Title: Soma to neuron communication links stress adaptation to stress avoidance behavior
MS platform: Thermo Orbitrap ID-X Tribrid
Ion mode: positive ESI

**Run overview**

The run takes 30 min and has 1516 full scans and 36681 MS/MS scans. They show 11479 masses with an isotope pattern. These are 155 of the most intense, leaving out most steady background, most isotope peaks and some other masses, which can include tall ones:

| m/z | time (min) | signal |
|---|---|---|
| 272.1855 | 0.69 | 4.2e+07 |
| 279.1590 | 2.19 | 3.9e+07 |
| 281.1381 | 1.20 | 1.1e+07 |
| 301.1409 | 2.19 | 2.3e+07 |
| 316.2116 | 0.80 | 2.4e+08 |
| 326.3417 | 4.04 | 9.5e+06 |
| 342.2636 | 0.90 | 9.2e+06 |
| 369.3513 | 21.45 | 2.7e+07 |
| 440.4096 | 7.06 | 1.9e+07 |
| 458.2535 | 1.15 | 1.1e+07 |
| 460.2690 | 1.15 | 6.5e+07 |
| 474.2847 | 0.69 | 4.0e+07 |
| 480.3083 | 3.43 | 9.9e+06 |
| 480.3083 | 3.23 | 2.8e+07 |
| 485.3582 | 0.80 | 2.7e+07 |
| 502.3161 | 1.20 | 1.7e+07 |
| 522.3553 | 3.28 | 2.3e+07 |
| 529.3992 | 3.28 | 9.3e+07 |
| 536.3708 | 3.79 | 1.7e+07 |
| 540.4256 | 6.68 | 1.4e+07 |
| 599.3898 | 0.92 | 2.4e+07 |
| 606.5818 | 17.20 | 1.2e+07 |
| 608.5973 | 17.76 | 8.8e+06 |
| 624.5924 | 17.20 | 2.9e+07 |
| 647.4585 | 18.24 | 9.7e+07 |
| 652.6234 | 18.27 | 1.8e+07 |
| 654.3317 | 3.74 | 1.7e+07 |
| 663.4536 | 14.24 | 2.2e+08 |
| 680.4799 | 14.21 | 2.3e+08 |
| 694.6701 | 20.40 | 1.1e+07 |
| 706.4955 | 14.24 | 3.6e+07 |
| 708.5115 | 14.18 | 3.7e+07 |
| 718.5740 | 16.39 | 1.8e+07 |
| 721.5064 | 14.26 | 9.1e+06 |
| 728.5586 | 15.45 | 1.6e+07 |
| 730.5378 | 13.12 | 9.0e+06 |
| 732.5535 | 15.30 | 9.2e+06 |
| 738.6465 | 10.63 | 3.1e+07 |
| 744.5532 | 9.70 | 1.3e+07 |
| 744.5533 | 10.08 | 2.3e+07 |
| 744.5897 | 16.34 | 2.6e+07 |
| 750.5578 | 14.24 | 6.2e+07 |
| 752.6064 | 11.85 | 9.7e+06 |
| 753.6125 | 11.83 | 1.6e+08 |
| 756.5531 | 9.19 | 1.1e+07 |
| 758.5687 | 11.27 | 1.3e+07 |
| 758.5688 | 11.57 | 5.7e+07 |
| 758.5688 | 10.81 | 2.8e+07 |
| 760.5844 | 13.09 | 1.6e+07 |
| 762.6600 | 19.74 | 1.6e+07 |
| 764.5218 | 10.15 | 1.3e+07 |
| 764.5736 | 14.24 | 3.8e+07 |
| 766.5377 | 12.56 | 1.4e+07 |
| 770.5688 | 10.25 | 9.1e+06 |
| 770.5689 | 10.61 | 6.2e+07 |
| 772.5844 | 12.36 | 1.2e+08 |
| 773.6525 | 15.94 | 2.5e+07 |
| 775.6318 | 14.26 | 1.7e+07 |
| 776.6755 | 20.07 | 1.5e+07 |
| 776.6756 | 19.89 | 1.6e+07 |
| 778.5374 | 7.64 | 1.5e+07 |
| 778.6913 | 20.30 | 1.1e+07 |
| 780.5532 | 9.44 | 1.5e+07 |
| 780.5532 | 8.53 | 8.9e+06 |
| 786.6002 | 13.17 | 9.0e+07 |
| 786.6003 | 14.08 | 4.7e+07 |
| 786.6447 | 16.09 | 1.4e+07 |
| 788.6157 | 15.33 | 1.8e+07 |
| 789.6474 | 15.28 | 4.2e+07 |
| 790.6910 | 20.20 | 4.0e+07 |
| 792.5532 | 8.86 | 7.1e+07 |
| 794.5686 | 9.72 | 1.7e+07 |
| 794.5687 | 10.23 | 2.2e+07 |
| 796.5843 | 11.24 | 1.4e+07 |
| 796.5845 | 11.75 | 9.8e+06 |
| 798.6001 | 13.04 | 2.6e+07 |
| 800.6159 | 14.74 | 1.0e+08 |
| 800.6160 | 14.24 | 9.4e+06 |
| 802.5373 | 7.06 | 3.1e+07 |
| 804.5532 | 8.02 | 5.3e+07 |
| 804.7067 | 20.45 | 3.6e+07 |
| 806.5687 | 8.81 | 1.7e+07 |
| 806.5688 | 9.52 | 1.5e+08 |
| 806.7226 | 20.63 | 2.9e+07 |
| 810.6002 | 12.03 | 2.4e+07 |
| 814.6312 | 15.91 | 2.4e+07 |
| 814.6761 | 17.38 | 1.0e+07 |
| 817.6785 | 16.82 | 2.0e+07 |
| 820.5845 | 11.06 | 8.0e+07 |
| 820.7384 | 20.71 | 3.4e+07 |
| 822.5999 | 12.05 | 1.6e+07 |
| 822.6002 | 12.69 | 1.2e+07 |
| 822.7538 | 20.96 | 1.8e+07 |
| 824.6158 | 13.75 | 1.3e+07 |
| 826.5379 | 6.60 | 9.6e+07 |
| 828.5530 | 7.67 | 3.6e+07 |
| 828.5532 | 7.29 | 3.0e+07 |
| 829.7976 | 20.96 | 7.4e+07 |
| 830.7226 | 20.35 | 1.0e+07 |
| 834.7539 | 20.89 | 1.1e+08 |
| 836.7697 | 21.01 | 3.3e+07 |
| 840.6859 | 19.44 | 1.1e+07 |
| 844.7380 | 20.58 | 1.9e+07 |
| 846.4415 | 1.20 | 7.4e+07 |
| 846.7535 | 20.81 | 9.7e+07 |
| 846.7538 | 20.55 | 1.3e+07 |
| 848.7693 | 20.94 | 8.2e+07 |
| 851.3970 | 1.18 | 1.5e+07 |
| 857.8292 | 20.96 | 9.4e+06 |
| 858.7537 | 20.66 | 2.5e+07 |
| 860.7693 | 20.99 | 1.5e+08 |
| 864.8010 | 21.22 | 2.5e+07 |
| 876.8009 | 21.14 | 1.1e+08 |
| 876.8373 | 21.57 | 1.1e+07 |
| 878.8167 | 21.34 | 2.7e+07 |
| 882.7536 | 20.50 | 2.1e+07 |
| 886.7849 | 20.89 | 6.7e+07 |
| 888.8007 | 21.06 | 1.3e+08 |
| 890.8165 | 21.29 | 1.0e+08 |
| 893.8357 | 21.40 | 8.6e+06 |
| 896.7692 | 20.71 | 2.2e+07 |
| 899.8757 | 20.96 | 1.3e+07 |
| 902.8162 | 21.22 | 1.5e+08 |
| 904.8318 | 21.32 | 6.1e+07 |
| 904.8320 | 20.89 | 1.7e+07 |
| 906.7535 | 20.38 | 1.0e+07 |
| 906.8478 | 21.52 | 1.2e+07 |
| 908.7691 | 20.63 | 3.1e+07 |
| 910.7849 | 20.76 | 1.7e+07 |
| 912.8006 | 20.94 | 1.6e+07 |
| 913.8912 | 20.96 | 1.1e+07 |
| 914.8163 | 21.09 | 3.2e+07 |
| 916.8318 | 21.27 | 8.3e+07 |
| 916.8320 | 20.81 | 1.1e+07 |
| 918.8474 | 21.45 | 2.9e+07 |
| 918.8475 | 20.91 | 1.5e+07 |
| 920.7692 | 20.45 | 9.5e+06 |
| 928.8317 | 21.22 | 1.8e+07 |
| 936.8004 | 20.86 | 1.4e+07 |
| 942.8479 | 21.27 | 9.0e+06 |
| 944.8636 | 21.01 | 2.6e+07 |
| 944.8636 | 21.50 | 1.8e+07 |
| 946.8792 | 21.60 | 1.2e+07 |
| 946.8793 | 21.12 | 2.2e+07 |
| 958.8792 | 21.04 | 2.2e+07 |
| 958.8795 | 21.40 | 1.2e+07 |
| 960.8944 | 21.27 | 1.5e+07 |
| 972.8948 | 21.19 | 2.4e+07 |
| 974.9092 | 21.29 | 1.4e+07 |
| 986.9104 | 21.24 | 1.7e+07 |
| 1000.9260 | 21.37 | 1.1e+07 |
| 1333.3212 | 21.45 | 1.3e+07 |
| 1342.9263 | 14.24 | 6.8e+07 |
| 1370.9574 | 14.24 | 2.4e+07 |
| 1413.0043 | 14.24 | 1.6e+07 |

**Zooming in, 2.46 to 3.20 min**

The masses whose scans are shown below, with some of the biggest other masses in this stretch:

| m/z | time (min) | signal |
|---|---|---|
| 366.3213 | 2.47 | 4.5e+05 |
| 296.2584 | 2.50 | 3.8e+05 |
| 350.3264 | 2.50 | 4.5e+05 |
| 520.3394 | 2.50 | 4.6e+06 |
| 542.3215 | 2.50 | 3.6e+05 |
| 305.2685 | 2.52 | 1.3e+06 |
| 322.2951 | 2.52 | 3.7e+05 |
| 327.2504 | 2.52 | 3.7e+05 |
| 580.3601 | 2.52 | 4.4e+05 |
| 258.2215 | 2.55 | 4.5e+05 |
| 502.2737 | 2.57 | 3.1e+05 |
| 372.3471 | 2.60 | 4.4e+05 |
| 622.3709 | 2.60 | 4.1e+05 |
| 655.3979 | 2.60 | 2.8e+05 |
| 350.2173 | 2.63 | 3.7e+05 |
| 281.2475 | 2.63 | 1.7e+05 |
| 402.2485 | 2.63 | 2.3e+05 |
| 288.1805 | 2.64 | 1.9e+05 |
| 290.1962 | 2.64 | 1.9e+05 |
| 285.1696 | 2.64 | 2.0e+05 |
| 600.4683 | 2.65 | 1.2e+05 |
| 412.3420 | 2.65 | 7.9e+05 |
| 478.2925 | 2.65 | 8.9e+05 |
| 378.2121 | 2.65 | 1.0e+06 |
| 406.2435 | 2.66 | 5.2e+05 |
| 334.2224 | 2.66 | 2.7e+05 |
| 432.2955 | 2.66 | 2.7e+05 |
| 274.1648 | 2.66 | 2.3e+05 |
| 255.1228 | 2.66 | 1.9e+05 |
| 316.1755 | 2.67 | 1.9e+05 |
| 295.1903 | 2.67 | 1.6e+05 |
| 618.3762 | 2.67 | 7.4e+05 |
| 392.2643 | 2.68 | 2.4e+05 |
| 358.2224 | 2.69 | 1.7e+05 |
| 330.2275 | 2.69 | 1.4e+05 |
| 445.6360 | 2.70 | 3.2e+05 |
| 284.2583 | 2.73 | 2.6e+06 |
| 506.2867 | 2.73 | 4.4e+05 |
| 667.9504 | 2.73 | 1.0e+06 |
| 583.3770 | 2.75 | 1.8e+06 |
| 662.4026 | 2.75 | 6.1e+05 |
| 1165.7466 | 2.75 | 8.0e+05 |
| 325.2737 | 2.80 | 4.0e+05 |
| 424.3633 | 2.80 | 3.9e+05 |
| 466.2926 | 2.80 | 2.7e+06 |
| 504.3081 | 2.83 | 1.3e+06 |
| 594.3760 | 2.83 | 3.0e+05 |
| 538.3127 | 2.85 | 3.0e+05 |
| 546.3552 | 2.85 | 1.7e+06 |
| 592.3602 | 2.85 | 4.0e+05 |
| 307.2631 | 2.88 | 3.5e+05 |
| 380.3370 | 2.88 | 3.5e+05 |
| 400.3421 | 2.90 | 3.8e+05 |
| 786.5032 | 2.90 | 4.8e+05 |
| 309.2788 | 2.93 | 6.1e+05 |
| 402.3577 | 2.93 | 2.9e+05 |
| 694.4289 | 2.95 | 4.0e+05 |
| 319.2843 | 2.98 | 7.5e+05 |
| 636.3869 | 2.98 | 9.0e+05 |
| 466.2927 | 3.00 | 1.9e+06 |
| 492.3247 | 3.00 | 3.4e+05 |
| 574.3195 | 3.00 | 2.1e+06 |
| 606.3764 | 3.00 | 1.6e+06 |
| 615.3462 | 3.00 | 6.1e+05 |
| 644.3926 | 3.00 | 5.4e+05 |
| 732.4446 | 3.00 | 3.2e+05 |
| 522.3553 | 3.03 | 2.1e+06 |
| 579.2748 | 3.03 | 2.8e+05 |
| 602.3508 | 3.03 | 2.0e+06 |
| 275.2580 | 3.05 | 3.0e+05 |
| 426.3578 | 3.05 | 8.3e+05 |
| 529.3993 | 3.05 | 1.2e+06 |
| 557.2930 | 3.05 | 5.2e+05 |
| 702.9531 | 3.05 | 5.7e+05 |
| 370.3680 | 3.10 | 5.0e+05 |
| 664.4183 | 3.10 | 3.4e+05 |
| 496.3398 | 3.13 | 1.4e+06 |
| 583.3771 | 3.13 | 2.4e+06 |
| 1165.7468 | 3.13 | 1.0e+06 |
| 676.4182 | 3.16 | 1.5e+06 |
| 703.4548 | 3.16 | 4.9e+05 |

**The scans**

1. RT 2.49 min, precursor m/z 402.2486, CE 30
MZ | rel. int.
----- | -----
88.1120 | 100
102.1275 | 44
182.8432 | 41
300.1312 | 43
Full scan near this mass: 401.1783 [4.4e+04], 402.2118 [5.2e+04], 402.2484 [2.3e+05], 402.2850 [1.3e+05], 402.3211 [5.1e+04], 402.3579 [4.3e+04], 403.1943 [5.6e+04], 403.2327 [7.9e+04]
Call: Tentative composition C20H36NO7+. This scan alone may not settle the call. Estimated probability 0.80. The spectrum may be mixed.
Assigned peaks:
88.1120 C5H14N+
102.1275 C6H16N+

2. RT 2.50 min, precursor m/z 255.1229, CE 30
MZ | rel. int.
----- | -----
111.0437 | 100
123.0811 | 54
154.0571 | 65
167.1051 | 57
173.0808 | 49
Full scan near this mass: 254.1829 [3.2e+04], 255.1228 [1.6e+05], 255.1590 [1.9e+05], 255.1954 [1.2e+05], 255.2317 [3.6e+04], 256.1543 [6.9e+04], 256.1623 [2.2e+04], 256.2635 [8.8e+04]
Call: Tentative composition C13H19O5+. This scan alone may not settle the call. Estimated probability 0.83. The spectrum may be mixed.
Assigned peaks:
111.0437 C6H7O2+
123.0811 C8H11O+
173.0808 C8H13O4+

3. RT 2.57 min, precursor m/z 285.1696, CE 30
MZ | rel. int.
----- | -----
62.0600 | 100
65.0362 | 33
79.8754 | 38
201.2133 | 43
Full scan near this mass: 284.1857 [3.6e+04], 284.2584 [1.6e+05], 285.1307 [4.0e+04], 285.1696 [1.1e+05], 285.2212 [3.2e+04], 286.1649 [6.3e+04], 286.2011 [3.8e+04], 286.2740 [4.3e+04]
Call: Tentative composition C15H25O5+. This ion alone may not settle the call. Some main peaks are unassigned, so the spectrum may be mixed. The spectrum may be mixed.

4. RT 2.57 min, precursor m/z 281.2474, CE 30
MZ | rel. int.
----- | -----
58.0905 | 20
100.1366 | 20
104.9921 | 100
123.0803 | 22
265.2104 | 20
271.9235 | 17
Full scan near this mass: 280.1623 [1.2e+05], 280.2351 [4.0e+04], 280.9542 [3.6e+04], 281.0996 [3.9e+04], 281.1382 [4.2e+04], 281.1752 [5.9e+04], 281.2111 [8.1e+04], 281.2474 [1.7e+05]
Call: Tentative composition C18H33O2+. This scan alone may not settle the call. Some main peaks are unassigned, so the spectrum may be mixed. The spectrum may be mixed.

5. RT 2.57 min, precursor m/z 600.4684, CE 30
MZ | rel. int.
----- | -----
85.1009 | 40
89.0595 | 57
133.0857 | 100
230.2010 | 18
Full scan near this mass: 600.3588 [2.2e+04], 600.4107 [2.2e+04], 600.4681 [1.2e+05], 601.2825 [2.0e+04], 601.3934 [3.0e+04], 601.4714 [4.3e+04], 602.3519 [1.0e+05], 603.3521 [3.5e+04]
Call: Likely Polidocanol, CCCCCCCCCCCCOCCOCCOCCOCCOCCOCCOCCOCCOCCO or a close isomer (C30H62O10, [M+NH4]+). Estimated probability 0.77.
Assigned peaks:
85.1009 C6H13+
89.0595 C4H9O2+
133.0857 C6H13O3+
Structure candidates for C30H62O10 [M+NH4]+, most likely first:
Polidocanol, CCCCCCCCCCCCOCCOCCOCCOCCOCCOCCOCCOCCOCCO: 0.32
CCCCCCOCCOCCOCCOCCOCCOCCOCCOCCOCCOCCCCCC: 0.07
other: 0.61

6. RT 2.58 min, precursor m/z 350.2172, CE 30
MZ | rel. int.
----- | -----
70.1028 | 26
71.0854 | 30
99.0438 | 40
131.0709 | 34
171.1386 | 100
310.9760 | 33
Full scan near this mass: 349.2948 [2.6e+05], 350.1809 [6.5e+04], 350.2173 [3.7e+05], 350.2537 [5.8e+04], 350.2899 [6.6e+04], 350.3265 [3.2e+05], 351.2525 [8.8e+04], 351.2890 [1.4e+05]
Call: Tentative composition C16H32NO7+. This scan alone may not settle the call. Estimated probability 0.85. The spectrum may be mixed.
Assigned peaks:
71.0854 C5H11+
99.0438 C5H7O2+
131.0709 C6H11O3+
171.1386 C10H19O2+

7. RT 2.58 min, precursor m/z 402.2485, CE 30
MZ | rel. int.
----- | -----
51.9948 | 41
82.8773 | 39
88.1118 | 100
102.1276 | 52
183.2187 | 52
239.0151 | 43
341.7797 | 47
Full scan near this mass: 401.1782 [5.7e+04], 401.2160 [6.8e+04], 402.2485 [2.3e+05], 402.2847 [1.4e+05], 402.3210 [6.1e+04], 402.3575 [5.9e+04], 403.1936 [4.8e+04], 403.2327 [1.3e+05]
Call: Tentative composition C20H36NO7+. This scan alone may not settle the call. Estimated probability 0.80. The spectrum may be mixed.
Assigned peaks:
51.9948 C3O+•
88.1118 C5H14N+
102.1276 C6H16N+

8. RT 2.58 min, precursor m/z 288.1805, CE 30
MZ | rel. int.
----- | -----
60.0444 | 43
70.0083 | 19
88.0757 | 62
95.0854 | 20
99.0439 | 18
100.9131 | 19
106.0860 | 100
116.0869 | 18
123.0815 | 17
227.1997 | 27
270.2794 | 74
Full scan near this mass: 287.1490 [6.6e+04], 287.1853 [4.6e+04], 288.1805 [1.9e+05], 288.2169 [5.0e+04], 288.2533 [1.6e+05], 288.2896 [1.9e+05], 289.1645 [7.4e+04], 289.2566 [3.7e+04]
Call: Tentative composition C14H26NO5+. Estimated probability 0.76. The spectrum may be mixed.
Assigned peaks:
60.0444 C2H6NO+
88.0757 C4H10NO+
95.0854 C7H11+
99.0439 C5H7O2+
106.0860 C4H12NO2+

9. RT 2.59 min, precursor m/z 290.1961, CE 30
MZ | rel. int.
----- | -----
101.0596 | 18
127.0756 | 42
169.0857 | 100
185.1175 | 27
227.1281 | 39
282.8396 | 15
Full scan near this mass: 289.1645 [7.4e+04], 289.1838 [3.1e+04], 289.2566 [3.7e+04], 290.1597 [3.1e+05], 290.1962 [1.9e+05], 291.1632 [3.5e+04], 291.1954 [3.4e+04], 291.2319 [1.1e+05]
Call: Ion C14H28NO5+, likely [M+NH4]+ of C14H24O5; structure open. Estimated probability 0.77. The spectrum may be mixed.
Assigned peaks:
101.0596 C5H9O2+
127.0756 C7H11O2+
185.1175 C10H17O3+
227.1281 C12H19O4+

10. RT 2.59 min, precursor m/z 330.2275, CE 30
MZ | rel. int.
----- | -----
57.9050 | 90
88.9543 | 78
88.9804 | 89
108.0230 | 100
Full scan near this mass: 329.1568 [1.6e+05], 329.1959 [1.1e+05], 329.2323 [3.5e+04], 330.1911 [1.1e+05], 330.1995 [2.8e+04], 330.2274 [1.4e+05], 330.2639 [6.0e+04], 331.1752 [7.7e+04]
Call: Tentative composition C17H32NO5+. This scan alone may not settle the call. Some main peaks are unassigned, so the spectrum may be mixed. The spectrum may be mixed.

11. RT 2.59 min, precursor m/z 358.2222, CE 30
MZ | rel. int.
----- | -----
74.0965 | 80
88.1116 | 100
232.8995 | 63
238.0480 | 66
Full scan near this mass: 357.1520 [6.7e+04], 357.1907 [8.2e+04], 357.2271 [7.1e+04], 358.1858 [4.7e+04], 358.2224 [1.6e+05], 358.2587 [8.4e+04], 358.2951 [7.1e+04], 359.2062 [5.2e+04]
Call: Tentative composition C18H32NO6+. This ion alone may not settle the call. Estimated probability 0.79. The spectrum may be mixed.
Assigned peaks:
74.0965 C4H12N+
88.1116 C5H14N+

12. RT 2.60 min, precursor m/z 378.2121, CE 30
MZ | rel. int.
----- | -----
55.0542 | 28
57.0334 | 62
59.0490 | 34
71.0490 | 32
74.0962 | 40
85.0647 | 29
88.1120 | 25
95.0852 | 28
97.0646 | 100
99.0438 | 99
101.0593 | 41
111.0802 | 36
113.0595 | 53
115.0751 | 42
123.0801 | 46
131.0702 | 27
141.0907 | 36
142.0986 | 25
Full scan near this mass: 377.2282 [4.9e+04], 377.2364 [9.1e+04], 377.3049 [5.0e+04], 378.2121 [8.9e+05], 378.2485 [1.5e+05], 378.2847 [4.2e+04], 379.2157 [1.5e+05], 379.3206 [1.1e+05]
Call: Composition C17H32NO8+; not identified further. Estimated probability 0.91.
Assigned peaks:
55.0542 C4H7+
57.0334 C3H5O+
59.0490 C3H7O+
71.0490 C4H7O+
85.0647 C5H9O+
95.0852 C7H11+
97.0646 C6H9O+
99.0438 C5H7O2+
101.0593 C5H9O2+
111.0802 C7H11O+
113.0595 C6H9O2+
115.0751 C6H11O2+
123.0801 C8H11O+
131.0702 C6H11O3+
141.0907 C8H13O2+

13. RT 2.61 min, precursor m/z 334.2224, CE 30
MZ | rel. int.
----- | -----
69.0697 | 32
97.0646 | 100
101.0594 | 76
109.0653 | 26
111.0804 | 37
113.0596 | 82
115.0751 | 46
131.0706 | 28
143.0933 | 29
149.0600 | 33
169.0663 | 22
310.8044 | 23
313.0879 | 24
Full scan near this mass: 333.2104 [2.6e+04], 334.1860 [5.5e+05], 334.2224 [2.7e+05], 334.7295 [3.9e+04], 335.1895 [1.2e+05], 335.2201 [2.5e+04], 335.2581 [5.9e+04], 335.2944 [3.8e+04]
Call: Composition C16H32NO6+; not identified further. Estimated probability 0.96.
Assigned peaks:
69.0697 C5H9+
97.0646 C6H9O+
101.0594 C5H9O2+
109.0653 C7H9O+
111.0804 C7H11O+
113.0596 C6H9O2+
115.0751 C6H11O2+
131.0706 C6H11O3+
149.0600 C9H9O2+

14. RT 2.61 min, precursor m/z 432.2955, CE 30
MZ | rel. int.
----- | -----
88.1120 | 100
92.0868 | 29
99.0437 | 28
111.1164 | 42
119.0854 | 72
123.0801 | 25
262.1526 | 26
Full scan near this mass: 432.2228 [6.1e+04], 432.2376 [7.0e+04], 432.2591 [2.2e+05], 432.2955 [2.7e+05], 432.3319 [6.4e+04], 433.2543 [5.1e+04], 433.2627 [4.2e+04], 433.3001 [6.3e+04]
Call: Tentative formulas, best first: C22H42NO7+, score 0.88. Under C22H42NO7+: fragments: 123.0801 C8H11O+, 119.0854 C9H11+, 111.1164 C8H15+, 99.0437 C5H7O2+. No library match. The spectrum may be mixed.

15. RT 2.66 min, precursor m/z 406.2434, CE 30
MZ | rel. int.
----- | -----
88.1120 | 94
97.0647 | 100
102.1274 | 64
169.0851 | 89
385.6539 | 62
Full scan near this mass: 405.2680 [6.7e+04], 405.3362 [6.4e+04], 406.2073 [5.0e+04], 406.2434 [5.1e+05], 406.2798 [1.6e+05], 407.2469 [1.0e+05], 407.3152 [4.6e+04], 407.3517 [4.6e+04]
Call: Composition C19H36NO8+; not identified further. Estimated probability 0.90.
Assigned peaks:
88.1120 C5H14N+
97.0647 C6H9O+
102.1274 C6H16N+
169.0851 C9H13O3+

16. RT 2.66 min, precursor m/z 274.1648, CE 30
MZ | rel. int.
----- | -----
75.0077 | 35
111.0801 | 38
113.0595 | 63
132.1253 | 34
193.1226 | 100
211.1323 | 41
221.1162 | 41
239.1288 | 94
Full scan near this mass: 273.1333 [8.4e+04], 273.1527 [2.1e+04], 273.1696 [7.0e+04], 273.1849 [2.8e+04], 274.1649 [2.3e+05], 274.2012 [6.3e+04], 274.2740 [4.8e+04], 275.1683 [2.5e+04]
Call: Ion C13H24NO5+, likely [M+NH4]+ of C13H20O5; structure open. Estimated probability 0.97.
Assigned peaks:
75.0077 C2H3O3+
111.0801 C7H11O+
113.0595 C6H9O2+
193.1226 C12H17O2+
211.1323 C12H19O3+
221.1162 C13H17O3+

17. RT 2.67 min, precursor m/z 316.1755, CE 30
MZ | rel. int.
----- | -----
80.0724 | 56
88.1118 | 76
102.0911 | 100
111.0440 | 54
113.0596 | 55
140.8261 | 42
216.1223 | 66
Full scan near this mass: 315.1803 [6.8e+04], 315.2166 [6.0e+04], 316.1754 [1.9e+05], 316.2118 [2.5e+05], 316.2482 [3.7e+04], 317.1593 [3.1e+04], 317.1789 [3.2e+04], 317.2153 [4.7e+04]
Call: Tentative composition C15H26NO6+. Estimated probability 0.60. The spectrum may be mixed.
Assigned peaks:
88.1118 C5H14N+
102.0911 C5H12NO+
111.0440 C6H7O2+
113.0596 C6H9O2+
216.1223 C10H18NO4+

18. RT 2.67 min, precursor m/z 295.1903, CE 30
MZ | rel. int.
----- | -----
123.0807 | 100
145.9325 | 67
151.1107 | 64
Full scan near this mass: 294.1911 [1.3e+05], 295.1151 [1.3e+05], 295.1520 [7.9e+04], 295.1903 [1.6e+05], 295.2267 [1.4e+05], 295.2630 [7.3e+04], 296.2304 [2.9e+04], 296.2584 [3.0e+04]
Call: Composition C17H27O4+; not identified further. Estimated probability 0.96.
Assigned peaks:
123.0807 C8H11O+
151.1107 C10H15O+

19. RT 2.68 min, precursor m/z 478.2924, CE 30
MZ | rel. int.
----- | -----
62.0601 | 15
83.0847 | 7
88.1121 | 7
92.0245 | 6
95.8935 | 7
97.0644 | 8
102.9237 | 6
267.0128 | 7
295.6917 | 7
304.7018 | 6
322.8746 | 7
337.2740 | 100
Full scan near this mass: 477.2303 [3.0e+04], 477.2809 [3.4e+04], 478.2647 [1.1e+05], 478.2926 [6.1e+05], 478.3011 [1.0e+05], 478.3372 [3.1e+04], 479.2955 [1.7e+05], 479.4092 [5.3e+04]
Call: Level 3: LPE 18:2 | C23H44NO7P | [M+H]+.
Assigned peaks:
62.0601 C2H8NO+
83.0847 C6H11+
88.1121 C5H14N+
97.0644 C6H9O+
337.2740 C21H37O3+

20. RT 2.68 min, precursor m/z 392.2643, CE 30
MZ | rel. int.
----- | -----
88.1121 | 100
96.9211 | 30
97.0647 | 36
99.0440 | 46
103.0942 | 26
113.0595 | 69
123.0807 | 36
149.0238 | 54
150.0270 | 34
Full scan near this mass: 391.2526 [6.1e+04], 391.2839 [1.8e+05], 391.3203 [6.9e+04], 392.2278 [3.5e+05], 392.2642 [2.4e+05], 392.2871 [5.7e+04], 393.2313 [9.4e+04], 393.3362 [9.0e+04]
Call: Tentative composition C19H38NO7+. Estimated probability 0.51. The spectrum may be mixed.
Assigned peaks:
88.1121 C5H14N+
97.0647 C6H9O+
99.0440 C5H7O2+
113.0595 C6H9O2+
123.0807 C8H11O+
149.0238 C8H5O3+

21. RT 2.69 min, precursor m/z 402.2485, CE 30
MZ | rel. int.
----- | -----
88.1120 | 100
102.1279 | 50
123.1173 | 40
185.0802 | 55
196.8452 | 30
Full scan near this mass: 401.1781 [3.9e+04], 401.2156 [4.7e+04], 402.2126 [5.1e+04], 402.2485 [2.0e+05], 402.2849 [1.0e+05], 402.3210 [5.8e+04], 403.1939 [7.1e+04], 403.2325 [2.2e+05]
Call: Tentative composition C20H36NO7+. This scan alone may not settle the call. Estimated probability 0.80. The spectrum may be mixed.
Assigned peaks:
88.1120 C5H14N+
102.1279 C6H16N+
123.1173 C9H15+
185.0802 C9H13O4+

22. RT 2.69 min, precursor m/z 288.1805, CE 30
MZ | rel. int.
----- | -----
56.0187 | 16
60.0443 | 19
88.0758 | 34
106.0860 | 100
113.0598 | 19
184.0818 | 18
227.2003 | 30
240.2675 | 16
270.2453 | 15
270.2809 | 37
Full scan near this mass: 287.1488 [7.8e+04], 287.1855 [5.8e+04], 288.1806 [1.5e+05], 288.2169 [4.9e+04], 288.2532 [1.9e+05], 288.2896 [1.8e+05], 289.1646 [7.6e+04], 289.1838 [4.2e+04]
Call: Tentative composition C14H26NO5+. This scan alone may not settle the call. Estimated probability 0.89. The spectrum may be mixed.
Assigned peaks:
60.0443 C2H6NO+
88.0758 C4H10NO+
106.0860 C4H12NO2+
113.0598 C6H9O2+

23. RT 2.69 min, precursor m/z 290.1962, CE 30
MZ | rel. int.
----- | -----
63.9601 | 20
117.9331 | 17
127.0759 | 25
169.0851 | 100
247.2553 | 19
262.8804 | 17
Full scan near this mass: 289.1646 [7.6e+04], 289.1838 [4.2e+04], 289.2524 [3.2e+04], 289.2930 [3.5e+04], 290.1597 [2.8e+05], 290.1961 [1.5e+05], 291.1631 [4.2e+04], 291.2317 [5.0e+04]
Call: Tentative composition C14H28NO5+. This scan alone may not settle the call. Some main peaks are unassigned, so the spectrum may be mixed. The spectrum may be mixed.

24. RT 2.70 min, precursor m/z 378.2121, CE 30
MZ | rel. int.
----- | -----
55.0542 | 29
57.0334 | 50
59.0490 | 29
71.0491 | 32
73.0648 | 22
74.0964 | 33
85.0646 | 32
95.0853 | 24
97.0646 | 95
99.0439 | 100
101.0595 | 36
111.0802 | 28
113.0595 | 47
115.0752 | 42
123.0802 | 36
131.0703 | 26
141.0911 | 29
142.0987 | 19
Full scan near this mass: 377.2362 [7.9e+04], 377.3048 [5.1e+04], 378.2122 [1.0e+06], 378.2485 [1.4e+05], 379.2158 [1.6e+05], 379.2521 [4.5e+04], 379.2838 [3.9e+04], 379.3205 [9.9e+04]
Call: Composition C17H32NO8+; not identified further. Estimated probability 0.91.
Assigned peaks:
55.0542 C4H7+
57.0334 C3H5O+
59.0490 C3H7O+
71.0491 C4H7O+
73.0648 C4H9O+
85.0646 C5H9O+
95.0853 C7H11+
97.0646 C6H9O+
99.0439 C5H7O2+
101.0595 C5H9O2+
111.0802 C7H11O+
113.0595 C6H9O2+
115.0752 C6H11O2+
123.0802 C8H11O+
131.0703 C6H11O3+
141.0911 C8H13O2+

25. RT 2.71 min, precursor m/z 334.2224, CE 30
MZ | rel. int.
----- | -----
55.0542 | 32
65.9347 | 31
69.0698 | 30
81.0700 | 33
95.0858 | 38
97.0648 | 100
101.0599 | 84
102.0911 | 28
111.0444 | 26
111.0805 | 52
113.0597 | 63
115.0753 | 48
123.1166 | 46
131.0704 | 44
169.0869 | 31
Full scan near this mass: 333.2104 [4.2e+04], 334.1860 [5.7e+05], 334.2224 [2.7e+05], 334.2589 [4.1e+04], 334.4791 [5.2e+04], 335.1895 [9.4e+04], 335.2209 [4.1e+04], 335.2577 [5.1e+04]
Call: Composition C16H32NO6+; not identified further. Estimated probability 0.96.
Assigned peaks:
55.0542 C4H7+
69.0698 C5H9+
81.0700 C6H9+
95.0858 C7H11+
97.0648 C6H9O+
101.0599 C5H9O2+
111.0444 C6H7O2+
111.0805 C7H11O+
113.0597 C6H9O2+
115.0753 C6H11O2+
123.1166 C9H15+
131.0704 C6H11O3+

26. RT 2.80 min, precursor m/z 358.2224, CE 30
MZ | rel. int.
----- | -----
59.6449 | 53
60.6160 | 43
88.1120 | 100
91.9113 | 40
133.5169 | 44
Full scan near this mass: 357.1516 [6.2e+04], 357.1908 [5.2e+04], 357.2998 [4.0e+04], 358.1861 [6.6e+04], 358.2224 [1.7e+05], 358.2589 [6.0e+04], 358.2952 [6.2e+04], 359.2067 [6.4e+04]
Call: Tentative composition C18H32NO6+. This ion alone may not settle the call. Some main peaks are unassigned, so the spectrum may be mixed. The spectrum may be mixed.

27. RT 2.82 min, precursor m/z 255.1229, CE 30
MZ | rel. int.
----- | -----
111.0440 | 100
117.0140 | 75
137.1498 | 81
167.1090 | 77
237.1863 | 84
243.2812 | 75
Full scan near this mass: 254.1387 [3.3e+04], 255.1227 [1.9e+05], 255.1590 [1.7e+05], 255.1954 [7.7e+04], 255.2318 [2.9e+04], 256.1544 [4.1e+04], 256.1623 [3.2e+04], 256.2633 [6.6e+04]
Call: Tentative composition C13H19O5+. This ion alone may not settle the call. Some main peaks are unassigned, so the spectrum may be mixed. The spectrum may be mixed.

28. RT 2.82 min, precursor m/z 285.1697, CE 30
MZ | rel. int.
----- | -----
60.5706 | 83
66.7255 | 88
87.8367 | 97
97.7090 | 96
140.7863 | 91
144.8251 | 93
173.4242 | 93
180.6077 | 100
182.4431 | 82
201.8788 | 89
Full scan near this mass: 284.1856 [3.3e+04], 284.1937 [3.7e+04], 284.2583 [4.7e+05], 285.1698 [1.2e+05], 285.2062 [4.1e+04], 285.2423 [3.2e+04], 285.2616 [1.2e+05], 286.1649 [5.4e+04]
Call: Tentative composition C15H25O5+. This scan alone may not settle the call. Some main peaks are unassigned, so the spectrum may be mixed. The spectrum may be mixed.

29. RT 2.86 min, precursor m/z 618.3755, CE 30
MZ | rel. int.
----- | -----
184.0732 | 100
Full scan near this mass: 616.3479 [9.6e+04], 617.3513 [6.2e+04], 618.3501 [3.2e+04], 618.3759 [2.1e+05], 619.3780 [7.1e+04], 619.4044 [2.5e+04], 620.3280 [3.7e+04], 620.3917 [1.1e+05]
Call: Tentative composition C31H57NO9P+. This ion alone may not settle the call. Estimated probability 0.86.
Assigned peaks:
184.0732 C5H15NO4P+

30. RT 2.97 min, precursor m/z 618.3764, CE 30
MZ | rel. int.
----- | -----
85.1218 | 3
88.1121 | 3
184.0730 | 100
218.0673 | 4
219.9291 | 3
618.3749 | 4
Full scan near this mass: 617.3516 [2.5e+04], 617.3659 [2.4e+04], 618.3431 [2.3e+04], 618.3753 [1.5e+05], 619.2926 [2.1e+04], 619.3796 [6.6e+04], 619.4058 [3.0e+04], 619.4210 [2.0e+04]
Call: Tentative composition C31H57NO9P+. Estimated probability 0.64.
Assigned peaks:
184.0730 C5H15NO4P+
618.3749 C31H57NO9P+ (precursor)

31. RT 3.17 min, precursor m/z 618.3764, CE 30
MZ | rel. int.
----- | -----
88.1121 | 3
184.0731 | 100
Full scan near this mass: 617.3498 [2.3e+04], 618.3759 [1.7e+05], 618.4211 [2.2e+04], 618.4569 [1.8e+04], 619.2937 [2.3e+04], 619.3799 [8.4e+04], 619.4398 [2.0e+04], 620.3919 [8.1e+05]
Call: Tentative composition C31H57NO9P+. Estimated probability 0.74. Class: Glycerophospholipids.
Assigned peaks:
184.0731 C5H15NO4P+

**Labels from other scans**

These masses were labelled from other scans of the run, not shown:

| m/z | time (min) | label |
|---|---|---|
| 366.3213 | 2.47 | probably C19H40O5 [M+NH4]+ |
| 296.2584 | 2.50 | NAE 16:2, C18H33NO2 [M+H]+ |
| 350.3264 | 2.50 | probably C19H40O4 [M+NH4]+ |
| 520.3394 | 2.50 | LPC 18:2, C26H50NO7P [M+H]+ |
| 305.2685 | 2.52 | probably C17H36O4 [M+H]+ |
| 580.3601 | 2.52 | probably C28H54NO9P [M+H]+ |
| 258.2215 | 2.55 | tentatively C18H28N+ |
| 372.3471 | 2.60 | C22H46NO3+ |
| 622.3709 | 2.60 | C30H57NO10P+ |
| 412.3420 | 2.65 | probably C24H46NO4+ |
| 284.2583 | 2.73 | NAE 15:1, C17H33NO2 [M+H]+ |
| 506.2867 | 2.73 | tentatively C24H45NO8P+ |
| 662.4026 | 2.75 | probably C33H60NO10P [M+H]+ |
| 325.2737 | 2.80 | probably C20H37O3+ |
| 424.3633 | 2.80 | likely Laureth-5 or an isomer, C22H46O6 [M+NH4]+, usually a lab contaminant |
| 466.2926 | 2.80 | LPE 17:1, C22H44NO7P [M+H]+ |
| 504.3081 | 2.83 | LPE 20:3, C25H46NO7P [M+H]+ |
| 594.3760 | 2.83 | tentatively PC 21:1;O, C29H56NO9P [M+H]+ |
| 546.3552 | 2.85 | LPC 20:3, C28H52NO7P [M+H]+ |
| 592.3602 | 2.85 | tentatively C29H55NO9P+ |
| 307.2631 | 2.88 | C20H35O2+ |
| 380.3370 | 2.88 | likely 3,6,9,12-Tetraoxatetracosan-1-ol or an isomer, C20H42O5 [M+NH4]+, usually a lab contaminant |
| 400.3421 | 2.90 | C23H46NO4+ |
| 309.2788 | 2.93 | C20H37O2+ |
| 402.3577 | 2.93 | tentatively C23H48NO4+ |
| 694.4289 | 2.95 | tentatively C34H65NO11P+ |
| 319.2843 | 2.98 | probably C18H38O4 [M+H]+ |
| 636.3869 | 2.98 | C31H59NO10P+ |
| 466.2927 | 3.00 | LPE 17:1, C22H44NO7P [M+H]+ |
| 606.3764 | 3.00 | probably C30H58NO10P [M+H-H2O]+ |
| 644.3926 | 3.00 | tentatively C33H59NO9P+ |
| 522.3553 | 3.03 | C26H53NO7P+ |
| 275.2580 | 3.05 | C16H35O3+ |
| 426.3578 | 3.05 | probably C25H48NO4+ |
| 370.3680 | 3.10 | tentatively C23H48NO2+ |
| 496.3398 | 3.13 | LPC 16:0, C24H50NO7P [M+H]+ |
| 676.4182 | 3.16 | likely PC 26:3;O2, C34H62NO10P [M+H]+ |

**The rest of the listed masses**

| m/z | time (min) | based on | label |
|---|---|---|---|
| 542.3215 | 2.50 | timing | probably [M+Na]+ of the molecule that gives 520.3394 (LPC 18:2) |
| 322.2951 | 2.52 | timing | probably [M+NH4]+ of the molecule that gives 305.2685 (C17H36O4) |
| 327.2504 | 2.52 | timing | probably [M+Na]+ of the molecule that gives 305.2685 (C17H36O4) |
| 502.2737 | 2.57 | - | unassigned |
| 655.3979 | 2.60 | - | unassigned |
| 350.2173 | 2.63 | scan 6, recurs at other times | tentatively C16H32NO7+ (the spectrum may be mixed) (perhaps background, or a peak's tail) |
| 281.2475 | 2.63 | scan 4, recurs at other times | tentatively C18H33O2+ (the spectrum may be mixed) (perhaps background, or a peak's tail) |
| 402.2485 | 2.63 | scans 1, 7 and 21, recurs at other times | tentatively C20H36NO7+ (the spectrum may be mixed) (perhaps background, or a peak's tail) |
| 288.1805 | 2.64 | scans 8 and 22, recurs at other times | tentatively C14H26NO5+ (the spectrum may be mixed) (perhaps background, or a peak's tail) |
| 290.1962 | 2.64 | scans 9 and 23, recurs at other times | probably C14H24O5 [M+NH4]+ (the spectrum may be mixed) (perhaps background, or a peak's tail) |
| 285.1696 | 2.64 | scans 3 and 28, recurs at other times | tentatively C15H25O5+ (the spectrum may be mixed) (perhaps background, or a peak's tail) |
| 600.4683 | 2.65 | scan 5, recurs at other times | likely Polidocanol or an isomer, C30H62O10 [M+NH4]+, usually a lab contaminant (perhaps background, or a peak's tail) |
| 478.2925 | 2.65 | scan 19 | LPE 18:2, C23H44NO7P [M+H]+ |
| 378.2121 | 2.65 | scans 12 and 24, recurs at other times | C17H32NO8+ (perhaps background, or a peak's tail) |
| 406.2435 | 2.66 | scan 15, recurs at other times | C19H36NO8+ (perhaps background, or a peak's tail) |
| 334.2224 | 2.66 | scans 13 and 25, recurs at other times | C16H32NO6+ (perhaps background, or a peak's tail) |
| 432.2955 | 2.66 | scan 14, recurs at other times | unassigned (perhaps background, or a peak's tail) |
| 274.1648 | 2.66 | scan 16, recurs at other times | probably C13H20O5 [M+NH4]+ (perhaps background, or a peak's tail) |
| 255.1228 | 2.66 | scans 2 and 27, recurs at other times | tentatively C13H19O5+ (the spectrum may be mixed) (perhaps background, or a peak's tail) |
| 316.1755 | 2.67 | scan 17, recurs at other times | tentatively C15H26NO6+ (the spectrum may be mixed) (perhaps background, or a peak's tail) |
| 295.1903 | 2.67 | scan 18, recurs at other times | C17H27O4+ (perhaps background, or a peak's tail) |
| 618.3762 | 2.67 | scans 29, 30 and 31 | tentatively C31H57NO9P+ |
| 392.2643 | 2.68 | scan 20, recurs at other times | tentatively C19H38NO7+ (the spectrum may be mixed) (perhaps background, or a peak's tail) |
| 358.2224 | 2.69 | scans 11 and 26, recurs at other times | tentatively C18H32NO6+ (the spectrum may be mixed) (perhaps background, or a peak's tail) |
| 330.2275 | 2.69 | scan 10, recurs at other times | tentatively C17H32NO5+ (the spectrum may be mixed) (perhaps background, or a peak's tail) |
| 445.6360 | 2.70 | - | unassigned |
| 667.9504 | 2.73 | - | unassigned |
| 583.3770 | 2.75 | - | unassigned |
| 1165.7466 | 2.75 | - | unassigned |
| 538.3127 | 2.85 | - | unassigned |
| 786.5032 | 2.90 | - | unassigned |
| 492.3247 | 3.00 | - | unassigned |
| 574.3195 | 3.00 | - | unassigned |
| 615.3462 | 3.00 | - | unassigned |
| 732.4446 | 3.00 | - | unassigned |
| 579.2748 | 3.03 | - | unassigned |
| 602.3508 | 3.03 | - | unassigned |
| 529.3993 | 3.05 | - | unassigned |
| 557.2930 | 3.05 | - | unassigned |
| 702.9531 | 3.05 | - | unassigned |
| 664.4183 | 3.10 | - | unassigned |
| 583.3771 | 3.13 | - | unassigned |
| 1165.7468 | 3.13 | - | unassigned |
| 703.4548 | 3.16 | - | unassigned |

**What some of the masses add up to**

- At 2.50 min, 2 masses probably come from one molecule, LPC 18:2 (C26H50NO7P): 520.3394 [M+H]+ and 542.3215 [M+Na]+.
- At 2.52 min, 3 masses probably come from one molecule, C17H36O4: 305.2685 [M+H]+, 327.2504 [M+Na]+ and 322.2951 [M+NH4]+.